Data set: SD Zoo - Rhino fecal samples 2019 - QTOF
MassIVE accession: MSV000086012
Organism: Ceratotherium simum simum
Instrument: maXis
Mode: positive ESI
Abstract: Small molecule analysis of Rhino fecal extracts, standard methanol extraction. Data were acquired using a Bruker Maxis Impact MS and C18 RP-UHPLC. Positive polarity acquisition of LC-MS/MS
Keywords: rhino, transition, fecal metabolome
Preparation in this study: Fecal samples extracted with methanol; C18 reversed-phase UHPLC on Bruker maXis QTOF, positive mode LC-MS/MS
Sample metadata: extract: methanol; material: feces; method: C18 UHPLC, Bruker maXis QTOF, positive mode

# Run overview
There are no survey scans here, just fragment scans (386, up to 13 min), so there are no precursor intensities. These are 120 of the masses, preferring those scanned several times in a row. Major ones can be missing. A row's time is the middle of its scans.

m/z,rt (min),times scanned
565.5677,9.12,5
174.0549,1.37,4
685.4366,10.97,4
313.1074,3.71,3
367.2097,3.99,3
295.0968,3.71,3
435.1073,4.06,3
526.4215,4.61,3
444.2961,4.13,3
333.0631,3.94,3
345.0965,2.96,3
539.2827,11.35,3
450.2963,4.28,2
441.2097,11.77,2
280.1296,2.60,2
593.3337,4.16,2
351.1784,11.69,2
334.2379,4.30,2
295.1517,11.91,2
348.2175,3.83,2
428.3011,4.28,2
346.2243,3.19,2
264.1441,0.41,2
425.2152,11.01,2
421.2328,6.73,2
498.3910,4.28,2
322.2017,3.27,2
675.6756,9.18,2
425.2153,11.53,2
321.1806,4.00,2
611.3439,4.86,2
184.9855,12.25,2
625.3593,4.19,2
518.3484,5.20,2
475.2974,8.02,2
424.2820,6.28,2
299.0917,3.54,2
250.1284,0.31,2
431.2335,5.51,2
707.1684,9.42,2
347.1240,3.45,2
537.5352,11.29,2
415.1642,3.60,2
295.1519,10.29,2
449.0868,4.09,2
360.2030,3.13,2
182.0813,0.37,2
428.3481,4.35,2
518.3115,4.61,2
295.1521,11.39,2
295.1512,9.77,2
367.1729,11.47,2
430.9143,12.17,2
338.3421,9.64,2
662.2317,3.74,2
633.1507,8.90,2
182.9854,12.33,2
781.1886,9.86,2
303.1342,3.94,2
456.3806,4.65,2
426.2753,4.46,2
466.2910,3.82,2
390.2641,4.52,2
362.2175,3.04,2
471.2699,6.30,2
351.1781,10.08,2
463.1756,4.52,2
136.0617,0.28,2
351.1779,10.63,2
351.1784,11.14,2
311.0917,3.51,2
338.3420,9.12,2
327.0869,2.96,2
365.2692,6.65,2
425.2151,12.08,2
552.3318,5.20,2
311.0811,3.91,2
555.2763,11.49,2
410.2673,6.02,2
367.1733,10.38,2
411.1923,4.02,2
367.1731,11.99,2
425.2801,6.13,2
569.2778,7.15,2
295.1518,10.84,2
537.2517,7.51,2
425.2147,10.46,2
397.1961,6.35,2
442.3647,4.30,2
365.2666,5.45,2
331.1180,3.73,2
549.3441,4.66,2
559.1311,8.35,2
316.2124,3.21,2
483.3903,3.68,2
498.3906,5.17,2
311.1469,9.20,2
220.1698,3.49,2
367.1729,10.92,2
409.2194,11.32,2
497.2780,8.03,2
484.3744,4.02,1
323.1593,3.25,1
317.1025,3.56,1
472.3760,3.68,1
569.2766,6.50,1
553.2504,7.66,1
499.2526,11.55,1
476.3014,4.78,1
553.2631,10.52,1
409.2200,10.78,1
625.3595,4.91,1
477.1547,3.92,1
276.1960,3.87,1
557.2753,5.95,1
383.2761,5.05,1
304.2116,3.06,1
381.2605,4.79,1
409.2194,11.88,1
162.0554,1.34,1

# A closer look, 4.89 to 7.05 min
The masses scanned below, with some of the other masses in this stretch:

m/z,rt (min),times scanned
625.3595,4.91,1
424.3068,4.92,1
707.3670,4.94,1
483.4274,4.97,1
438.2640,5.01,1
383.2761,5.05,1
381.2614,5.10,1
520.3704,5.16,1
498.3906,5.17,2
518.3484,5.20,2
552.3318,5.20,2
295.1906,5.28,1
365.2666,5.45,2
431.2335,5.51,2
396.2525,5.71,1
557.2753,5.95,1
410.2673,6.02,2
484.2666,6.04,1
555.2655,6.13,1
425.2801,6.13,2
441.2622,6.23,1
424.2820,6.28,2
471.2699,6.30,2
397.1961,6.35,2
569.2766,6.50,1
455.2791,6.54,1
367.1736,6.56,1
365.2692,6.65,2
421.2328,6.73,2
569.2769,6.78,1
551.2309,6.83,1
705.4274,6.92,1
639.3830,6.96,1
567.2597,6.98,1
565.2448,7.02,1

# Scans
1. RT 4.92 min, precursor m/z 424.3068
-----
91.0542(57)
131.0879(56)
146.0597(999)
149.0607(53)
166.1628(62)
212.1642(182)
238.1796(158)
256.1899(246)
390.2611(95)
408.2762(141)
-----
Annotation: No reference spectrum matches. Candidate ion formulas, none certain: C24H42NO5+, score 0.59. Assuming C24H42NO5+: peaks explained: 256.1899 C14H26NO3+, 238.1796 C14H24NO2+, 212.1642 C12H22NO2+, 91.0542 C7H7+.

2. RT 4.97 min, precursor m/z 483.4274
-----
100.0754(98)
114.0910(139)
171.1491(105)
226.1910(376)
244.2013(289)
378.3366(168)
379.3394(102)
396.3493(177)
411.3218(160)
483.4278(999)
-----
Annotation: Tentative composition C27H55N4O3+.
Fragment ions:
  100.0754 = C5H10NO+
  114.0910 = C6H12NO+
  171.1491 = C9H19N2O+
  226.1910 = C12H24N3O+
  244.2013 = C12H26N3O2+
  378.3366 = C24H44NO2+
  396.3493 = C27H44N2+•
  483.4278 = C27H55N4O3+ precursor

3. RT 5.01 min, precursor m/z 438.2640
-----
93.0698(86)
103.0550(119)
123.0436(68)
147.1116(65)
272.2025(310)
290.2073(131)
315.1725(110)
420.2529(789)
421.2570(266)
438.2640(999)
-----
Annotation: Tentative composition C27H36NO4+. This scan alone may not settle the call.
Fragment ions:
  93.0698 = C7H9+
  103.0550 = C8H7+
  123.0436 = C7H7O2+
  420.2529 = C27H34NO3+ (loss of H2O)
  438.2640 = C27H36NO4+ precursor

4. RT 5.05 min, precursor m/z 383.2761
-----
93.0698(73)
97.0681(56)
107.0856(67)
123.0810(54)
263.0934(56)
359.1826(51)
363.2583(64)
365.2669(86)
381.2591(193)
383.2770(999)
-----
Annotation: Tentative composition C20H40NaO5+. This scan alone may not settle the call.

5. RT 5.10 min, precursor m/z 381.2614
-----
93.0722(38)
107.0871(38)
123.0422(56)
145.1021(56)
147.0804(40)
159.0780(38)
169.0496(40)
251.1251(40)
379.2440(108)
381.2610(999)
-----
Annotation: Tentative composition C23H35F2O2+. This scan alone may not settle the call.

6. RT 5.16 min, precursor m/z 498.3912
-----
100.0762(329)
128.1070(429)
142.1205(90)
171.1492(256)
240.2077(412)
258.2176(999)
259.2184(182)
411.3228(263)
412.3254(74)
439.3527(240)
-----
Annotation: Tentative composition C27H52N3O5+.
Fragment ions:
  100.0762 = C5H10NO+
  128.1070 = C7H14NO+
  171.1492 = C9H19N2O+
  240.2077 = C13H26N3O+
  258.2176 = C13H28N3O2+
  411.3228 = C23H43N2O4+ (loss of C4H9NO)
  439.3527 = C25H47N2O4+ (loss of C2H5NO)

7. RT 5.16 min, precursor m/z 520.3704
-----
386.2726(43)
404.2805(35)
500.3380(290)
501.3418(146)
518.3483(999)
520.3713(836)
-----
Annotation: Tentative composition C27H51N3NaO5+. Another ion of the same compound would help confirm this. Much of the strong signal is not assigned to this ion.

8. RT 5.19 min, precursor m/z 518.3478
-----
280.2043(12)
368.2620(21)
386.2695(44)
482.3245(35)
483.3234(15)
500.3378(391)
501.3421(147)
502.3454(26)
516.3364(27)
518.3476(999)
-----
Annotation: Tentative composition C30H48NO6+.
Fragment ions:
  386.2695 = C24H36NO3+
  500.3378 = C30H46NO5+ (loss of H2O)
  518.3476 = C30H48NO6+ precursor

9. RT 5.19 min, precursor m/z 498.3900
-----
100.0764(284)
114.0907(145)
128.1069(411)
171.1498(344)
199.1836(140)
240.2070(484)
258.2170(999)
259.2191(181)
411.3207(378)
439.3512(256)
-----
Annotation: Tentative composition C27H52N3O5+.
Fragment ions:
  100.0764 = C5H10NO+
  114.0907 = C6H12NO+
  128.1069 = C7H14NO+
  171.1498 = C9H19N2O+
  240.2070 = C13H26N3O+
  258.2170 = C13H28N3O2+
  411.3207 = C23H43N2O4+ (loss of C4H9NO)

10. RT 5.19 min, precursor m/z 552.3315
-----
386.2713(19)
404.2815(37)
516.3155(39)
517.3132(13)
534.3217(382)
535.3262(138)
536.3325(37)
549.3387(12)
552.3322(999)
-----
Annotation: Tentative composition C33H46NO6+. This scan alone may not settle the call.
Fragment ions:
  534.3217 = C33H44NO5+ (loss of H2O)
  552.3322 = C33H46NO6+ precursor

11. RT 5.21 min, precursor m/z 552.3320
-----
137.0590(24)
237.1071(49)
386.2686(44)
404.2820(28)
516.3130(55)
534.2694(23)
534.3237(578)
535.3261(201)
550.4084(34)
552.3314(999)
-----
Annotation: Tentative composition C33H46NO6+. This scan alone may not settle the call.

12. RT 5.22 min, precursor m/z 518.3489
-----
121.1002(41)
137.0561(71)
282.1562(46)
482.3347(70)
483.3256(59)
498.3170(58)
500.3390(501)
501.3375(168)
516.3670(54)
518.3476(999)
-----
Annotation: Tentative composition C30H48NO6+.

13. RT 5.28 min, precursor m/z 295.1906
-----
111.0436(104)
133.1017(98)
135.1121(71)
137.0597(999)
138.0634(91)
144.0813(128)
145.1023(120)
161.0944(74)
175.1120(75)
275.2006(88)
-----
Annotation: Likely formula C17H26O4 ([M+H]+, ion C17H27O4+).
Fragment ions:
  111.0436 = C6H7O2+
  133.1017 = C10H13+
  137.0597 = C8H9O2+
  175.1120 = C12H15O+

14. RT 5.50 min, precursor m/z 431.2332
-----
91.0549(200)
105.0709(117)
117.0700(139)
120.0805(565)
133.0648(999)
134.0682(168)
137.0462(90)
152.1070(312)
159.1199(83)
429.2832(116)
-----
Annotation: Tentative composition C27H31N2O3+.
Fragment ions:
  91.0549 = C7H7+
  117.0700 = C9H9+
  120.0805 = C8H10N+
  133.0648 = C9H9O+
  152.1070 = C9H14NO+
Possible structures for C27H30N2O3 [M+H]+ (probability):
  Cc1cc(C)cc(C(=O)NC(Cc2ccccc2)C(=O)NC(CO)Cc2ccccc2)c1 (in silico), p=0.11
  not listed, p=0.89

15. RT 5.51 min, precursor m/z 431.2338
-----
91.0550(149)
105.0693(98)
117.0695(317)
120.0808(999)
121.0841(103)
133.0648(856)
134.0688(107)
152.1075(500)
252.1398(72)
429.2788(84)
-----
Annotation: Tentative composition C27H31N2O3+.
Fragment ions:
  91.0550 = C7H7+
  105.0693 = C8H9+
  117.0695 = C9H9+
  120.0808 = C8H10N+
  133.0648 = C9H9O+
  152.1075 = C9H14NO+
Possible structures for C27H30N2O3 [M+H]+ (probability):
  Cc1cc(C)cc(C(=O)NC(Cc2ccccc2)C(=O)NC(CO)Cc2ccccc2)c1 (in silico), p=0.11
  not listed, p=0.89

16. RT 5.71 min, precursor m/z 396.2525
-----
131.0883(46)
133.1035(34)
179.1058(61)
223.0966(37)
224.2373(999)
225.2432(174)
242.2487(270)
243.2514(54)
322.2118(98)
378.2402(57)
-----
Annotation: Likely formula C18H38NO6P ([M+H]+, ion C18H39NO6P+).
Fragment ions:
  179.1058 = C11H15O2+
  224.2373 = C15H30N+
  242.2487 = C15H32NO+
  378.2402 = C18H37NO5P+ (loss of H2O)

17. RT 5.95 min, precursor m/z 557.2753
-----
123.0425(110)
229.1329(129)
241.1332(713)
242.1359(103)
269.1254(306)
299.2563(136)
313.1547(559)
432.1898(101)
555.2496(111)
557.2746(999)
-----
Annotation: Likely formula C32H36N4O5 ([M+H]+, ion C32H37N4O5+). This scan alone may not settle the call.
Fragment ions:
  123.0425 = C5H5N3O+•
  229.1329 = C14H17N2O+
  241.1332 = C15H17N2O+
  313.1547 = C18H21N2O3+
  557.2746 = C32H37N4O5+ precursor

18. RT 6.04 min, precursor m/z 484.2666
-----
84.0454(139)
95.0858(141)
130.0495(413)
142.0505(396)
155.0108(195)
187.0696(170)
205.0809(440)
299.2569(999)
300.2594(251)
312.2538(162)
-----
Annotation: A weak lead: LPS 15:0, C21H42NO9P, [M+H]+.
Fragment ions:
  95.0858 = C7H11+
  130.0495 = C5H8NO3+
  142.0505 = C6H8NO3+
  155.0108 = C3H8O5P+
  299.2569 = C18H35O3+
  312.2538 = C18H34NO3+

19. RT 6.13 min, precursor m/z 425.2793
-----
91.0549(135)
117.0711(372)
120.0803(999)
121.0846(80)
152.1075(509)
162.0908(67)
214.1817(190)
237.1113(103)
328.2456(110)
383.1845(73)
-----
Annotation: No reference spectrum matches. Formula: undetermined. Small ions: 152.1075 C9H14NO+, 120.0803 C8H10N+. Often a marker: 120.0803 (phenylalanine immonium); isomers are possible.

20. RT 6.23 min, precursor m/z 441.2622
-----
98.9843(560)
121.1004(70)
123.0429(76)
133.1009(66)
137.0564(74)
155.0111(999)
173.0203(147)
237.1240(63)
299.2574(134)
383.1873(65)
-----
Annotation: Tentative composition C20H42O8P+.
Fragment ions:
  98.9843 = H4O4P+
  121.1004 = C9H13+
  133.1009 = C10H13+
  155.0111 = C3H8O5P+
  173.0203 = C3H10O6P+
  237.1240 = C10H22O4P+
  299.2574 = C18H35O3+

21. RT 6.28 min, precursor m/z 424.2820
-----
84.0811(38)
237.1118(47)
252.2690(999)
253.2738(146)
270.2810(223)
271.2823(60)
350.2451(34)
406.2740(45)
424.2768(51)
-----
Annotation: Probably LPE O-15:1, C20H42NO6P, as [M+H]+. This scan alone may not settle the call.
Fragment ions:
  252.2690 = C17H34N+

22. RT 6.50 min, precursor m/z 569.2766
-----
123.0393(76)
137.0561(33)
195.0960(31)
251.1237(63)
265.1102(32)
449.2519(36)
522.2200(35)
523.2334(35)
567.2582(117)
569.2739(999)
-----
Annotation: Tentative composition C33H37N4O5+. This scan alone may not settle the call.

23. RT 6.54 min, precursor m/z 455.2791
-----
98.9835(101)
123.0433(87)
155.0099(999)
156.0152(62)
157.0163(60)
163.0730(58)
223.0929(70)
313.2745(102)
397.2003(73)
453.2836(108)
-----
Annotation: Likely formula C21H43O8P ([M+H]+, ion C21H44O8P+). Class: Glycerophospholipids.
Fragment ions:
  98.9835 = H4O4P+
  123.0433 = C7H7O2+
  155.0099 = C3H8O5P+
  313.2745 = C19H37O3+

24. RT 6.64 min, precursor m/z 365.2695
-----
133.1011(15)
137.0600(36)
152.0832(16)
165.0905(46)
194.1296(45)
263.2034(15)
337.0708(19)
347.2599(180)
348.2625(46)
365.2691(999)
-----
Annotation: Tentative composition C22H37O4+. This scan alone may not settle the call.

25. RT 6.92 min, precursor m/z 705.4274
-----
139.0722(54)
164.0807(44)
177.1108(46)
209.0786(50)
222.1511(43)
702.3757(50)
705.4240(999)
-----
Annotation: Tentative composition C32H65O16+. This scan alone may not settle the call.

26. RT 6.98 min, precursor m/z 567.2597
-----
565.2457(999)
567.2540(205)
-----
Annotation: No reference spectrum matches. Candidate ion formulas, none certain: C27H44NaO9S+, score 0.24.

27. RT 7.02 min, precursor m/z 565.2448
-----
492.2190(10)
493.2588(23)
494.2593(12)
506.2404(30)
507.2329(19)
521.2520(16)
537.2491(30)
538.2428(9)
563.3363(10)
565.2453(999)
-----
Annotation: Tentative composition C33H33N4O5+.

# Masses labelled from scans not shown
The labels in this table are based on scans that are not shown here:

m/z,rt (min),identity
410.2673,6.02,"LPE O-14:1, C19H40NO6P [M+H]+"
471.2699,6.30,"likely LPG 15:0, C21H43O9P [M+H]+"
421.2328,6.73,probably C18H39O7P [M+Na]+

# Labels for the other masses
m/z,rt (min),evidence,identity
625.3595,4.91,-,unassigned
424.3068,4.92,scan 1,unassigned
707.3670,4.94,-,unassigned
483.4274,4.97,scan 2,tentatively C27H55N4O3+
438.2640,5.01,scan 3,tentatively C27H36NO4+
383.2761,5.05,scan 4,tentatively C20H40NaO5+
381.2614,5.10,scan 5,tentatively C23H35F2O2+
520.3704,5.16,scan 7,tentatively C27H51N3NaO5+ (the spectrum may be mixed)
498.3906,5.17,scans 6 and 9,tentatively C27H52N3O5+
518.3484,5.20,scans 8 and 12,tentatively C30H48NO6+
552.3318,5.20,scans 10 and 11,tentatively C33H46NO6+
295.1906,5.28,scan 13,probably C17H26O4 [M+H]+
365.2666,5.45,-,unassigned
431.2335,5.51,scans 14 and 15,tentatively C27H31N2O3+
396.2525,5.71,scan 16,probably C18H38NO6P [M+H]+
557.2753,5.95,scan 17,probably C32H36N4O5 [M+H]+
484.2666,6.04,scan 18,"tentatively LPS 15:0, C21H42NO9P [M+H]+"
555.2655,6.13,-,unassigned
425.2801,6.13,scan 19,unassigned
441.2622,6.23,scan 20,tentatively C20H42O8P+
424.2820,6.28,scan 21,"likely LPE O-15:1, C20H42NO6P [M+H]+"
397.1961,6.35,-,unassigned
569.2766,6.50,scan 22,tentatively C33H37N4O5+
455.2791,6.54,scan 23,probably C21H43O8P [M+H]+
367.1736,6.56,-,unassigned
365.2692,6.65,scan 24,tentatively C22H37O4+
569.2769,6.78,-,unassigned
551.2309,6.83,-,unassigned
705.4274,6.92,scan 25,tentatively C32H65O16+
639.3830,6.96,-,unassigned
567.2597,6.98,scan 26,unassigned
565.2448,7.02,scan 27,tentatively C33H33N4O5+